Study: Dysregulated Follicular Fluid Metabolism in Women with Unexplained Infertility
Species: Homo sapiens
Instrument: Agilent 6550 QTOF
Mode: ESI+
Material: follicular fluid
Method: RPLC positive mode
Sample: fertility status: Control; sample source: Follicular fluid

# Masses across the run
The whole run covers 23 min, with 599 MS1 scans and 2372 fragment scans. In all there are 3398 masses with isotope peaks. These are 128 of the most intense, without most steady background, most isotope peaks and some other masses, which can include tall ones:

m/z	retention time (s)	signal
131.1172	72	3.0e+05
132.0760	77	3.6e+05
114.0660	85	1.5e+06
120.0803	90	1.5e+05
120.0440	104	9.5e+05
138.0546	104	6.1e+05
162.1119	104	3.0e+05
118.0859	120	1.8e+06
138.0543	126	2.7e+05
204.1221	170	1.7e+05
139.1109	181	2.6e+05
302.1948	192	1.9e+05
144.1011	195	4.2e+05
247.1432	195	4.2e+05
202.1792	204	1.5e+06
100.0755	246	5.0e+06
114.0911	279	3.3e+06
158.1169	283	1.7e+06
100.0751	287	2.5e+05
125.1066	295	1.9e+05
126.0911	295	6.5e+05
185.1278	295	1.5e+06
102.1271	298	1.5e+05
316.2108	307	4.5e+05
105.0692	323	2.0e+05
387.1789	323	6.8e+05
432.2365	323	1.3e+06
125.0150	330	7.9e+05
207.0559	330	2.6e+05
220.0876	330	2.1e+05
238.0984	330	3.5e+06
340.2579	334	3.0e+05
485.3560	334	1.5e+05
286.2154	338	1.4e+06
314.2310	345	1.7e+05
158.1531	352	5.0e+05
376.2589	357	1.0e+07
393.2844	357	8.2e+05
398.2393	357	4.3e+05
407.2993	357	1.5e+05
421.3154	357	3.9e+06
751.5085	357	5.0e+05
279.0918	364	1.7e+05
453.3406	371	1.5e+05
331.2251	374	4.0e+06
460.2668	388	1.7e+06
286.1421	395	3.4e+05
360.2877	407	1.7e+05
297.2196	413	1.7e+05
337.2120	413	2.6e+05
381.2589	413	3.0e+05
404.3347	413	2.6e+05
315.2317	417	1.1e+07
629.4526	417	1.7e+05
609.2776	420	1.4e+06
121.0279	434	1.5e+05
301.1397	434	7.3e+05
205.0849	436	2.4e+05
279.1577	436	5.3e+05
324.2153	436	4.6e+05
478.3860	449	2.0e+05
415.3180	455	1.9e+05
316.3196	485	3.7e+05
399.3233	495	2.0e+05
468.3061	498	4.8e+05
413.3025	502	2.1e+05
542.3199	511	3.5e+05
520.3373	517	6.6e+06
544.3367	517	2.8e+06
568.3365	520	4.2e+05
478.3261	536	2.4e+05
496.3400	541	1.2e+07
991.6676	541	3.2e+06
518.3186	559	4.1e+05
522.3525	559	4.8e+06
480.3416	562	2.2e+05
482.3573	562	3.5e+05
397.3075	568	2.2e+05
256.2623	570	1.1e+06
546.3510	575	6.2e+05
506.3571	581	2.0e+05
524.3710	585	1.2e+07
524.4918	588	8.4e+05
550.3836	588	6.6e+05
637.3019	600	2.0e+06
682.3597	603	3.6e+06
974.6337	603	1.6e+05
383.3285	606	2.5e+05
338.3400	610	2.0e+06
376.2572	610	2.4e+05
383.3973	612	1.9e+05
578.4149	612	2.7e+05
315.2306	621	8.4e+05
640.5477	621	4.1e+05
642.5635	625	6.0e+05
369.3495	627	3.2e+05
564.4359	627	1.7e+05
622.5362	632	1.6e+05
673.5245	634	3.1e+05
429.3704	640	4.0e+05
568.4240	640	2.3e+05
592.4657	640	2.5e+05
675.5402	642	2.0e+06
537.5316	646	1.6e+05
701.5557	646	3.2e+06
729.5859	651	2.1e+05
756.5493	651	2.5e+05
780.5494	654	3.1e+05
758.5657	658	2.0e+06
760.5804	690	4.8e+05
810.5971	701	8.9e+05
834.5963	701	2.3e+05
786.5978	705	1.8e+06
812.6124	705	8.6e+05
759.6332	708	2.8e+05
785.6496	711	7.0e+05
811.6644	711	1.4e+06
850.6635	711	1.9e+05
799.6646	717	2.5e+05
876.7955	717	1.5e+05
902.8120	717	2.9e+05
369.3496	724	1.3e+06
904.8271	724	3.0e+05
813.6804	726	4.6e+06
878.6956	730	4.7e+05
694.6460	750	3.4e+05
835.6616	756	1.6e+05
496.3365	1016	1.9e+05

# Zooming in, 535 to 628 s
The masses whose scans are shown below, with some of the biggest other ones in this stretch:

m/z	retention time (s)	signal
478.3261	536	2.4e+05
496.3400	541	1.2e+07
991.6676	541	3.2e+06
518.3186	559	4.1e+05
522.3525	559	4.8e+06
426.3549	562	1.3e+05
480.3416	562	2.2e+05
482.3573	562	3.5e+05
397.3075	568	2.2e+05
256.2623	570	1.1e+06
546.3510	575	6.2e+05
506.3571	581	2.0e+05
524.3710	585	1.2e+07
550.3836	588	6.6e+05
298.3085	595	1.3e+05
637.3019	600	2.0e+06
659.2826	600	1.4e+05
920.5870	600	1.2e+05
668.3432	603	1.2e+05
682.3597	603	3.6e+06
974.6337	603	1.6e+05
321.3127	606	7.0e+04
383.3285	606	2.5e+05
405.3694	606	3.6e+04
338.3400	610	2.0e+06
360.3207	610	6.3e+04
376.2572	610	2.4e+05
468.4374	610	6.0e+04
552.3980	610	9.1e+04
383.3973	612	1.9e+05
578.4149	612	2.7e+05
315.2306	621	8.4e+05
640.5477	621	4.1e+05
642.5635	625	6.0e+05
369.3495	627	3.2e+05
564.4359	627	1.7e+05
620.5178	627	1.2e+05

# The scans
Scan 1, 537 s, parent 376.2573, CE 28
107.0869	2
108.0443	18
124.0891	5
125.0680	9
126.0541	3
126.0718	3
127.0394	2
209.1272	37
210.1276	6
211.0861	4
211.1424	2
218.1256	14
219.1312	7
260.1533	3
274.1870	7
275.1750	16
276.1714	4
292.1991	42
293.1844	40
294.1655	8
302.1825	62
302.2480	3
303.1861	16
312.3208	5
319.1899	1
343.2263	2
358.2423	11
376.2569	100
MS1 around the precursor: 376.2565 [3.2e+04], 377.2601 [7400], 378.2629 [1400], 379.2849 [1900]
Ion C21H34N3O3+, likely [M+H]+ of C21H33N3O3; structure open. Confidence 0.90. Likely class: Benzene and substituted derivatives.
Chance of each structure for C21H33N3O3 [M+H]+: CC(C)(C)C(=O)Nc1cc(NC(=O)C(C)(C)C)cc(NC(=O)C(C)(C)C)c1 (62%) | not listed (38%)
Peak formulas, by exact mass: m/z 108.0443 C6H6NO+ | m/z 126.0541 C6H8NO2+ | m/z 209.1272 C11H17N2O2+ | m/z 275.1750 C16H23N2O2+ | m/z 276.1714 C20H22N+ | m/z 292.1991 C16H26N3O2+ | m/z 293.1844 C16H25N2O3+ | m/z 302.1825 C17H24N3O2+ | m/z 376.2569 C21H34N3O3+ precursor

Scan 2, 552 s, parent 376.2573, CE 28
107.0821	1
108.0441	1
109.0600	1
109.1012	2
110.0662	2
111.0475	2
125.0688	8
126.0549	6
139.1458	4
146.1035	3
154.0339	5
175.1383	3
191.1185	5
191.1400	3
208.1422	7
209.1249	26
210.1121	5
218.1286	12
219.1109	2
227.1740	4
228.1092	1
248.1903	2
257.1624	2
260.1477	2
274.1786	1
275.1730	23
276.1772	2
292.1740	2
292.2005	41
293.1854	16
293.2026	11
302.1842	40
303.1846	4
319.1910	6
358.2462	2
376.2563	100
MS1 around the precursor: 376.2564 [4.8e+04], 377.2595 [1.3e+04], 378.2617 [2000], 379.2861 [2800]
Tentatively CC(C)(C)C(=O)Nc1cc(NC(=O)C(C)(C)C)cc(NC(=O)C(C)(C)C)c1 (C21H33N3O3, [M+H]+). Confidence 0.50. Likely class: Benzene and substituted derivatives.
Chance of each structure for C21H33N3O3 [M+H]+: CC(C)(C)C(=O)Nc1cc(NC(=O)C(C)(C)C)cc(NC(=O)C(C)(C)C)c1 (50%) | not listed (50%)
Peak formulas, by exact mass: m/z 109.1012 C8H13+ | m/z 126.0549 C6H8NO2+ | m/z 208.1422 C11H18N3O+ | m/z 210.1121 C11H16NO3+ | m/z 218.1286 C14H18O2+• | m/z 227.1740 C12H23N2O2+ | m/z 257.1624 C16H21N2O+ | m/z 275.1730 C16H23N2O2+ | m/z 292.2005 C16H26N3O2+ | m/z 293.1854 C16H25N2O3+ | m/z 302.1842 C17H24N3O2+ | m/z 376.2563 C21H34N3O3+ precursor

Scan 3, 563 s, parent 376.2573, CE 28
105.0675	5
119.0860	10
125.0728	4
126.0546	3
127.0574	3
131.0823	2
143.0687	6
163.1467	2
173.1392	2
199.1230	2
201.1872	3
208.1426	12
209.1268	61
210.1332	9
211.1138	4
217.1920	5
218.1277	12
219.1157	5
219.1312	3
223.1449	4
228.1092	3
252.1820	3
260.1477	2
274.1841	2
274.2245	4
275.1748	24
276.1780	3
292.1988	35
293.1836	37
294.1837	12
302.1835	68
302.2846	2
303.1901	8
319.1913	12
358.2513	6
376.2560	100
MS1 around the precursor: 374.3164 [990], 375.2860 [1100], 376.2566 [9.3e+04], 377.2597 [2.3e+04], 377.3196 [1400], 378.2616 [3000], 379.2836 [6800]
Ion C21H34N3O3+, likely [M+H]+ of C21H33N3O3; structure open. Confidence 0.91. Likely class: Benzene and substituted derivatives.
Chance of each structure for C21H33N3O3 [M+H]+: CC(C)(C)C(=O)Nc1cc(NC(=O)C(C)(C)C)cc(NC(=O)C(C)(C)C)c1 (63%) | not listed (37%)
Peak formulas, by exact mass: m/z 126.0546 C6H8NO2+ | m/z 143.0687 C7H11O3+ | m/z 208.1426 C11H18N3O+ | m/z 209.1268 C11H17N2O2+ | m/z 218.1277 C12H16N3O+ | m/z 274.2245 C17H28N3+ | m/z 275.1748 C16H23N2O2+ | m/z 292.1988 C16H26N3O2+ | m/z 293.1836 C16H25N2O3+ | m/z 294.1837 C20H24NO+ | m/z 302.1835 C17H24N3O2+ | m/z 376.2560 C21H34N3O3+ precursor

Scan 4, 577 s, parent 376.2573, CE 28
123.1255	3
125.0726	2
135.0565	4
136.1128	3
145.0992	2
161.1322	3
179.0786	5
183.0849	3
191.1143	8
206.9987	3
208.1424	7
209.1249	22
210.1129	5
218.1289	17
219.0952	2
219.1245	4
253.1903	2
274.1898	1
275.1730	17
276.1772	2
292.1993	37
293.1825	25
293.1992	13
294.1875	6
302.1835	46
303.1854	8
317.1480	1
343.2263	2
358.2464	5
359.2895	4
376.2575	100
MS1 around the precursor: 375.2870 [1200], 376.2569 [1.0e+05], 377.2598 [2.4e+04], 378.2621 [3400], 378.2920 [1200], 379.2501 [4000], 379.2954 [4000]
Ion C21H34N3O3+, likely [M+H]+ of C21H33N3O3; structure open. Confidence 0.91. Likely class: Benzene and substituted derivatives.
Chance of each structure for C21H33N3O3 [M+H]+: CC(C)(C)C(=O)Nc1cc(NC(=O)C(C)(C)C)cc(NC(=O)C(C)(C)C)c1 (62%) | not listed (38%)
Peak formulas, by exact mass: m/z 145.0992 C11H13+ | m/z 161.1322 C12H17+ | m/z 208.1424 C11H18N3O+ | m/z 218.1289 C14H18O2+• | m/z 253.1903 C14H25N2O2+ | m/z 275.1730 C16H23N2O2+ | m/z 292.1993 C16H26N3O2+ | m/z 293.1825 C16H25N2O3+ | m/z 293.1992 C20H25N2+ | m/z 302.1835 C17H24N3O2+ | m/z 358.2464 C21H32N3O2+ | m/z 376.2575 C21H34N3O3+ precursor

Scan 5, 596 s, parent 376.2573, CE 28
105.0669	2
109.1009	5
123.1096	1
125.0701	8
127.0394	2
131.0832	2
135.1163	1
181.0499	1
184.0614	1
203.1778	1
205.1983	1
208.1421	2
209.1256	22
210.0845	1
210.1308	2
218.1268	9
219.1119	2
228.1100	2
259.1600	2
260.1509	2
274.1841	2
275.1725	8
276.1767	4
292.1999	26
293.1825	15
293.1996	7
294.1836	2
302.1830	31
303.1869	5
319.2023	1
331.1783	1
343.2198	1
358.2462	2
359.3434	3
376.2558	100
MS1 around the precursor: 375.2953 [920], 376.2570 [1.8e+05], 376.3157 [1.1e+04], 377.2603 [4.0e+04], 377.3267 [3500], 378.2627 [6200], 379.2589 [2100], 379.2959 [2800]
Ion C21H34N3O3+, likely [M+H]+ of C21H33N3O3; structure open. Confidence 0.91. Likely class: Benzene and substituted derivatives.
Chance of each structure for C21H33N3O3 [M+H]+: CC(C)(C)C(=O)Nc1cc(NC(=O)C(C)(C)C)cc(NC(=O)C(C)(C)C)c1 (62%) | not listed (38%)
Peak formulas, by exact mass: m/z 109.1009 C8H13+ | m/z 125.0701 C6H9N2O+ | m/z 203.1778 C15H23+ | m/z 208.1421 C11H18N3O+ | m/z 218.1268 C12H16N3O+ | m/z 219.1119 C12H15N2O2+ | m/z 275.1725 C16H23N2O2+ | m/z 292.1999 C16H26N3O2+ | m/z 293.1825 C16H25N2O3+ | m/z 293.1996 C20H25N2+ | m/z 302.1830 C17H24N3O2+ | m/z 358.2462 C21H32N3O2+ | m/z 376.2558 C21H34N3O3+ precursor

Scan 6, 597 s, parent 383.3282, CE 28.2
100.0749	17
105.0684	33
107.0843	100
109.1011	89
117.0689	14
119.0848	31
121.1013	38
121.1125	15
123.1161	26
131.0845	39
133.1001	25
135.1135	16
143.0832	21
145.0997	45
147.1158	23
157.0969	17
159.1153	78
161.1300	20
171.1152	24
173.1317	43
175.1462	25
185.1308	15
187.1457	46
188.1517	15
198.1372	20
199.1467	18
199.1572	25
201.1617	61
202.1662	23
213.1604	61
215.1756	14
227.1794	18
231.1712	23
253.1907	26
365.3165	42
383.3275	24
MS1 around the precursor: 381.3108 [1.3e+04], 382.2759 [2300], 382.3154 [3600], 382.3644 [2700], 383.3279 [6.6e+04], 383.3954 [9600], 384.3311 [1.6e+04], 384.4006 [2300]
The ion is C27H43O+. Confidence 1.00. Likely class: Steroids and steroid derivatives.
Peak formulas, by exact mass: m/z 105.0684 C8H9+ | m/z 107.0843 C8H11+ | m/z 109.1011 C8H13+ | m/z 117.0689 C9H9+ | m/z 119.0848 C9H11+ | m/z 121.1013 C9H13+ | m/z 123.1161 C9H15+ | m/z 131.0845 C10H11+ | m/z 133.1001 C10H13+ | m/z 145.0997 C11H13+ | m/z 147.1158 C11H15+ | m/z 159.1153 C12H15+ | m/z 171.1152 C13H15+ | m/z 173.1317 C13H17+ | m/z 175.1462 C13H19+ | m/z 185.1308 C14H17+ | m/z 199.1467 C15H19+ | m/z 201.1617 C15H21+ | m/z 365.3165 C27H41+ | m/z 383.3275 C27H43O+ precursor

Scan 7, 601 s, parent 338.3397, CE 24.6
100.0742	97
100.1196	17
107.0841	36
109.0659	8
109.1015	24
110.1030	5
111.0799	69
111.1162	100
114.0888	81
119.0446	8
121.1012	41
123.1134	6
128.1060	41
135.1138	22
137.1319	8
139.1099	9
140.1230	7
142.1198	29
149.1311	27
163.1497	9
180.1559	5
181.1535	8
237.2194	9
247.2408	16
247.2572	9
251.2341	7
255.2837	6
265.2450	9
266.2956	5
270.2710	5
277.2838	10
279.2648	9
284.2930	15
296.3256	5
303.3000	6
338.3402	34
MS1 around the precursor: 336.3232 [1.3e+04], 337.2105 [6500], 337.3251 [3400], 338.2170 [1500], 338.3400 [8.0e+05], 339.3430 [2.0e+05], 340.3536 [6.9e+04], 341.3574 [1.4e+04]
A weak lead: FA 22:1 amide, C22H43NO, [M+H]+. Confidence 0.51.
Peak formulas, by exact mass: m/z 100.0742 C5H10NO+ | m/z 107.0841 C8H11+ | m/z 111.0799 C7H11O+ | m/z 111.1162 C8H15+ | m/z 121.1012 C9H13+ | m/z 128.1060 C7H14NO+ | m/z 137.1319 C10H17+ | m/z 139.1099 C9H15O+ | m/z 149.1311 C11H17+ | m/z 237.2194 C16H29O+ | m/z 251.2341 C17H31O+ | m/z 279.2648 C19H35O+ | m/z 284.2930 C18H38NO+ | m/z 338.3402 C22H44NO+ precursor

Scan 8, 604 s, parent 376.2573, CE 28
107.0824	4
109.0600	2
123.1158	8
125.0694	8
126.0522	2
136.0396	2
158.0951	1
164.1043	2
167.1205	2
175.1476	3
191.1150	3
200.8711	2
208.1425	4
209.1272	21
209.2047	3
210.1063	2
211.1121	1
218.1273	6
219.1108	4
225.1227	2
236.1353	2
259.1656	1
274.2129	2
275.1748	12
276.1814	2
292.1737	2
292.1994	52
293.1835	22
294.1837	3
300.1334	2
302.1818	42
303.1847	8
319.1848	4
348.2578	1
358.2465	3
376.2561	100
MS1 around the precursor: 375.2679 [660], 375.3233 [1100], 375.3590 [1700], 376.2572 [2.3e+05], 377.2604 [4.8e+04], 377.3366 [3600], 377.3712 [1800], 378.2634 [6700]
Tentatively CC(C)(C)C(=O)Nc1cc(NC(=O)C(C)(C)C)cc(NC(=O)C(C)(C)C)c1 (C21H33N3O3, [M+H]+). Confidence 0.50. Likely class: Benzene and substituted derivatives.
Chance of each structure for C21H33N3O3 [M+H]+: CC(C)(C)C(=O)Nc1cc(NC(=O)C(C)(C)C)cc(NC(=O)C(C)(C)C)c1 (50%) | not listed (50%)
Peak formulas, by exact mass: m/z 123.1158 C9H15+ | m/z 125.0694 C6H9N2O+ | m/z 175.1476 C13H19+ | m/z 208.1425 C11H18N3O+ | m/z 209.1272 C11H17N2O2+ | m/z 218.1273 C12H16N3O+ | m/z 219.1108 C12H15N2O2+ | m/z 275.1748 C16H23N2O2+ | m/z 292.1994 C16H26N3O2+ | m/z 293.1835 C16H25N2O3+ | m/z 294.1837 C20H24NO+ | m/z 358.2465 C21H32N3O2+ | m/z 376.2561 C21H34N3O3+ precursor

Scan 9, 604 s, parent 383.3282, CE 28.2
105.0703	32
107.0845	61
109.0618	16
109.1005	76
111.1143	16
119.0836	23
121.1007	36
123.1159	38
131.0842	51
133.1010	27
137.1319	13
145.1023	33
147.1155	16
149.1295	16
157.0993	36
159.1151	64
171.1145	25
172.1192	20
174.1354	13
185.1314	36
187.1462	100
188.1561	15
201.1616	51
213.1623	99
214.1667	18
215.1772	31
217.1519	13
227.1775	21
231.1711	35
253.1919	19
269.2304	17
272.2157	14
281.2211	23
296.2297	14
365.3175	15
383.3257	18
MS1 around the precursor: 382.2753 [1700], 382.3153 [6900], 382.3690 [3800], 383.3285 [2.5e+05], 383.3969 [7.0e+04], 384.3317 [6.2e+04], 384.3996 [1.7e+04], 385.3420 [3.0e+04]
Ion C27H43O+, likely [M+H]+ of C27H42O; structure open. Confidence 0.85. Likely class: Steroids and steroid derivatives.
Peak formulas, by exact mass: m/z 107.0845 C8H11+ | m/z 109.1005 C8H13+ | m/z 121.1007 C9H13+ | m/z 123.1159 C9H15+ | m/z 131.0842 C10H11+ | m/z 133.1010 C10H13+ | m/z 137.1319 C10H17+ | m/z 147.1155 C11H15+ | m/z 157.0993 C12H13+ | m/z 159.1151 C12H15+ | m/z 185.1314 C14H17+ | m/z 187.1462 C14H19+ | m/z 201.1616 C15H21+ | m/z 213.1623 C16H21+ | m/z 215.1772 C16H23+ | m/z 227.1775 C17H23+ | m/z 253.1919 C19H25+ | m/z 365.3175 C27H41+ | m/z 383.3257 C27H43O+ precursor

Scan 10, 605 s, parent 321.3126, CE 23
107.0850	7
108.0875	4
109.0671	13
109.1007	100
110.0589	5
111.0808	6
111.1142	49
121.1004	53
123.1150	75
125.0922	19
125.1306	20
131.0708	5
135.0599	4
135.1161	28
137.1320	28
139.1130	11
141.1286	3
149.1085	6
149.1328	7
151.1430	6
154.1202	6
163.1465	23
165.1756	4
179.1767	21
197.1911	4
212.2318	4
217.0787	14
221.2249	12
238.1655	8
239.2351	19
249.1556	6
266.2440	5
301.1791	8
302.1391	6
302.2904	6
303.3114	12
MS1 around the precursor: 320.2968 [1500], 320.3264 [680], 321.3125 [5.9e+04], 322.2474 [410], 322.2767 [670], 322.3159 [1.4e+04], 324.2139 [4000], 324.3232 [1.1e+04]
Comes out with scan 7, and the two masses fit one molecule, C22H43NO, as [M+H]+ there and [M+H-NH3]+ here. So this ion is probably C22H41O+.
Peak formulas, by exact mass: m/z 107.0850 C8H11+ | m/z 109.1007 C8H13+ | m/z 121.1004 C9H13+ | m/z 123.1150 C9H15+ | m/z 135.1161 C10H15+ | m/z 137.1320 C10H17+ | m/z 163.1465 C12H19+ | m/z 221.2249 C16H29+ | m/z 239.2351 C16H31O+

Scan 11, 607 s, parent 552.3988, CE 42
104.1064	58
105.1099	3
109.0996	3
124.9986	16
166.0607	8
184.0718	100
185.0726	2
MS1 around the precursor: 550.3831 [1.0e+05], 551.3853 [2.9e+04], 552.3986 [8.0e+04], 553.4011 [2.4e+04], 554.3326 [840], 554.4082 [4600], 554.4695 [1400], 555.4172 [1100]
Fragments are those of a lysophosphatidylcholine. Mass fits LPC 20:0, C28H58NO7P, as [M+H]+.
Peak formulas, by exact mass: m/z 104.1064 C5H14NO+ | m/z 124.9986 C2H6O4P+ | m/z 166.0607 C5H13NO3P+ | m/z 184.0718 C5H15NO4P+

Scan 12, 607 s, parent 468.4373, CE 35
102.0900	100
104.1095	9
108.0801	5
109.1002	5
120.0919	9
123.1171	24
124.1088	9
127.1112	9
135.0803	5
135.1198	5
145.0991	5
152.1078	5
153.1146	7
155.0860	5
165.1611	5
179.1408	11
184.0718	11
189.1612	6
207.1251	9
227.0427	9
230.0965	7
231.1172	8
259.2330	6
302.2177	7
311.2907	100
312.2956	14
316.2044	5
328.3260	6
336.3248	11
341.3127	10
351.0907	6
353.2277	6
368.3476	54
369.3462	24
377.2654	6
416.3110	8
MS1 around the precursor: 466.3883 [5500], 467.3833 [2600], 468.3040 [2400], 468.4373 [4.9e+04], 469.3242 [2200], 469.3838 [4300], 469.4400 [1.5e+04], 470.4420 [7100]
Best ion formula, uncertain: C29H58NO3+. A better scan would help confirm this. Confidence 0.82.
Peak formulas, by exact mass: m/z 102.0900 C5H12NO+ | m/z 108.0801 C7H10N+ | m/z 109.1002 C8H13+ | m/z 127.1112 C8H15O+ | m/z 135.0803 C9H11O+ | m/z 179.1408 C12H19O+ | m/z 311.2907 C20H39O2+ | m/z 336.3248 C22H42NO+

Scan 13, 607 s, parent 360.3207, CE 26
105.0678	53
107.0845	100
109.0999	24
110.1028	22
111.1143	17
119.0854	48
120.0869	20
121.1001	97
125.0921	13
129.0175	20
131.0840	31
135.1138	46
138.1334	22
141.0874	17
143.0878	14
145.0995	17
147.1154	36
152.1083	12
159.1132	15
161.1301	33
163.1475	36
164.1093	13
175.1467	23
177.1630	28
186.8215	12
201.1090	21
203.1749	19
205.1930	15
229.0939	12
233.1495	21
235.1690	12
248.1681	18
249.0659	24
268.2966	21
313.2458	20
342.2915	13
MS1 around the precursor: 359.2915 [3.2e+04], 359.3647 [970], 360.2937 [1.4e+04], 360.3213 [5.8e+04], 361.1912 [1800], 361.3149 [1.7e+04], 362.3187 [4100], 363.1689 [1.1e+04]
Appears at about the same time as scan 7, and together they fit one molecule, C22H43NO, as [M+H]+ there and [M+Na]+ here. A weak lead: FA 22:1 amide, C22H43NO, [M+Na]+. This ion alone may not settle the call. Confidence 0.86.
Peak formulas, by exact mass: m/z 107.0845 C8H11+ | m/z 109.0999 C8H13+ | m/z 119.0854 C9H11+ | m/z 121.1001 C9H13+ | m/z 125.0921 C6H14NaO+ | m/z 147.1154 C11H15+ | m/z 163.1475 C12H19+ | m/z 175.1467 C13H19+ | m/z 177.1630 C13H21+ | m/z 205.1930 C15H25+ | m/z 268.2966 C18H38N+

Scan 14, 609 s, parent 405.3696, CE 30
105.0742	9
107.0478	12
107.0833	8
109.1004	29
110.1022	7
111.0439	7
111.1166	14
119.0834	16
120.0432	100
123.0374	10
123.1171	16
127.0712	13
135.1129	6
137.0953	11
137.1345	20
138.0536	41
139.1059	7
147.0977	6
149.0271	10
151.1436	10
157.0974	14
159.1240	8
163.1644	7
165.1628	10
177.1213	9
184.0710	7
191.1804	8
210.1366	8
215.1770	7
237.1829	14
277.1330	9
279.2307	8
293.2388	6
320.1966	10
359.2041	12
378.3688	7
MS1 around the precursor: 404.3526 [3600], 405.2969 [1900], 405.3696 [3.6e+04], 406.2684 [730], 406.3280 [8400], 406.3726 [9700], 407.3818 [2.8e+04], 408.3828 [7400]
Small ions: 165.1628 C12H21+, 137.0953 C9H13O+, 111.1166 C8H15+, 111.0439 C6H7O2+, 109.1004 C8H13+.

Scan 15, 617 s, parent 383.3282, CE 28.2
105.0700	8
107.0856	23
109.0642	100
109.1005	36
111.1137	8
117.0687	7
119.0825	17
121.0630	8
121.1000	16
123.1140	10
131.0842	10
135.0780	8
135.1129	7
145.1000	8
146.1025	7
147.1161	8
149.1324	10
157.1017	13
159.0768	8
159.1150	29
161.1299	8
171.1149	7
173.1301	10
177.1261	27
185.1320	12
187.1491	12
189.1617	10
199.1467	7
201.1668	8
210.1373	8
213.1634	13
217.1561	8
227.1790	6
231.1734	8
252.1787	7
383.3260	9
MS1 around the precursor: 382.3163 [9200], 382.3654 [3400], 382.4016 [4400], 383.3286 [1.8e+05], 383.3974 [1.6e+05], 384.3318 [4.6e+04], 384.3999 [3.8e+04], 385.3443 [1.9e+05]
Best ion formula, uncertain: C27H43O+. Confidence 0.87. Likely class: Steroids and steroid derivatives.
Chance of each structure for C27H42O [M+H]+: 7-dehydrodesmosterol, CC(C)=CCCC(C)C1CCC2C3=CC=C4CC(O)CCC4(C)C3CCC21C (10%) | not listed (90%)
Peak formulas, by exact mass: m/z 105.0700 C8H9+ | m/z 107.0856 C8H11+ | m/z 109.0642 C7H9O+ | m/z 109.1005 C8H13+ | m/z 117.0687 C9H9+ | m/z 121.0630 C8H9O+ | m/z 121.1000 C9H13+ | m/z 131.0842 C10H11+ | m/z 145.1000 C11H13+ | m/z 147.1161 C11H15+ | m/z 149.1324 C11H17+ | m/z 159.1150 C12H15+ | m/z 171.1149 C13H15+ | m/z 177.1261 C12H17O+ | m/z 185.1320 C14H17+ | m/z 189.1617 C14H21+ | m/z 199.1467 C15H19+ | m/z 213.1634 C16H21+ | m/z 217.1561 C15H21O+ | m/z 227.1790 C17H23+ | m/z 231.1734 C16H23O+ | m/z 383.3260 C27H43O+ precursor

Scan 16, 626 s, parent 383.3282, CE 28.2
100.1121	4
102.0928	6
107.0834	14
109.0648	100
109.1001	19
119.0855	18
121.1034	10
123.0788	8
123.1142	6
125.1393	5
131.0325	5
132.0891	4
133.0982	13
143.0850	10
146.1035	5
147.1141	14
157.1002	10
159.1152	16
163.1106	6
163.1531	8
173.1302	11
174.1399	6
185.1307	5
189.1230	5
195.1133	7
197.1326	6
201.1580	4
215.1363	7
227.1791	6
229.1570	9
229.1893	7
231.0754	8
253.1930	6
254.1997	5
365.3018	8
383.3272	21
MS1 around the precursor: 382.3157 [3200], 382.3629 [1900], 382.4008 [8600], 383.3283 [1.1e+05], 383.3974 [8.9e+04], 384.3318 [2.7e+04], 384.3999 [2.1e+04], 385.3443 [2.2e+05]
Best ion formula, uncertain: C27H43O+. Confidence 0.84. Likely class: Steroids and steroid derivatives.
Peak formulas, by exact mass: m/z 109.0648 C7H9O+ | m/z 109.1001 C8H13+ | m/z 119.0855 C9H11+ | m/z 123.0788 C8H11O+ | m/z 143.0850 C11H11+ | m/z 157.1002 C12H13+ | m/z 159.1152 C12H15+ | m/z 163.1106 C11H15O+ | m/z 185.1307 C14H17+ | m/z 227.1791 C17H23+ | m/z 229.1570 C16H21O+ | m/z 253.1930 C19H25+ | m/z 383.3272 C27H43O+ precursor

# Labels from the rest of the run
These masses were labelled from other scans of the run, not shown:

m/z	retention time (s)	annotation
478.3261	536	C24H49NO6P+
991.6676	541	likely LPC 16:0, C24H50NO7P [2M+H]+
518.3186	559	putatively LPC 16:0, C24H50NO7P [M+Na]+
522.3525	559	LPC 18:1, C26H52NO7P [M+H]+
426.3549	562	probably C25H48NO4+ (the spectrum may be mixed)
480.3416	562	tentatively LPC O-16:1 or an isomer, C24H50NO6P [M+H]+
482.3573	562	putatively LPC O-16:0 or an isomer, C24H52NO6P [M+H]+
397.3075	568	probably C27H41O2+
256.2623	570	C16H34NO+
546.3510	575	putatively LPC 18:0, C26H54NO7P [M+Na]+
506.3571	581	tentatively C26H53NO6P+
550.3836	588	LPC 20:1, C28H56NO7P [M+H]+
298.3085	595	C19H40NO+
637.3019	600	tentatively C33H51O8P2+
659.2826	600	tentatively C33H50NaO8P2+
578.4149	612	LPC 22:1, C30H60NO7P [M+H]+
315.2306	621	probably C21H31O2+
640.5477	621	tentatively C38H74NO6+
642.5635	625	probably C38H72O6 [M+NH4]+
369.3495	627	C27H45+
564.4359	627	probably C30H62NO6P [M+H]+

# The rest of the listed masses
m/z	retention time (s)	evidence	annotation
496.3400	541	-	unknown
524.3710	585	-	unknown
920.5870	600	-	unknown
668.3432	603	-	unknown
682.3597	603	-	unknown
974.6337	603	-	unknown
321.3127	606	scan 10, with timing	probably [M+H-NH3]+ of the molecule that gives 338.3400 (tentatively FA 22:1 amide), usually a lab contaminant
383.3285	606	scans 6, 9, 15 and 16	probably C27H42O [M+H]+
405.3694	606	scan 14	unknown
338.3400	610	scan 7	tentatively FA 22:1 amide, C22H43NO [M+H]+, usually a lab contaminant
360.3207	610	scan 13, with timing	probably [M+Na]+ of the molecule that gives 338.3400 (tentatively FA 22:1 amide), usually a lab contaminant
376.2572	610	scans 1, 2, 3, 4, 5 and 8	tentatively CC(C)(C)C(=O)Nc1cc(NC(=O)C(C)(C)C)cc(NC(=O)C(C)(C)C)c1, C21H33N3O3 [M+H]+, usually a lab contaminant
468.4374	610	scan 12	tentatively C29H58NO3+
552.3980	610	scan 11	LPC 20:0, C28H58NO7P [M+H]+
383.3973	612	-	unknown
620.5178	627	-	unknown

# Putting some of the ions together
- At 610 s, 3 masses probably come from one molecule, tentatively FA 22:1 amide (C22H43NO), usually a lab contaminant: 338.3400 [M+H]+, 360.3207 [M+Na]+ and 321.3127 [M+H-NH3]+.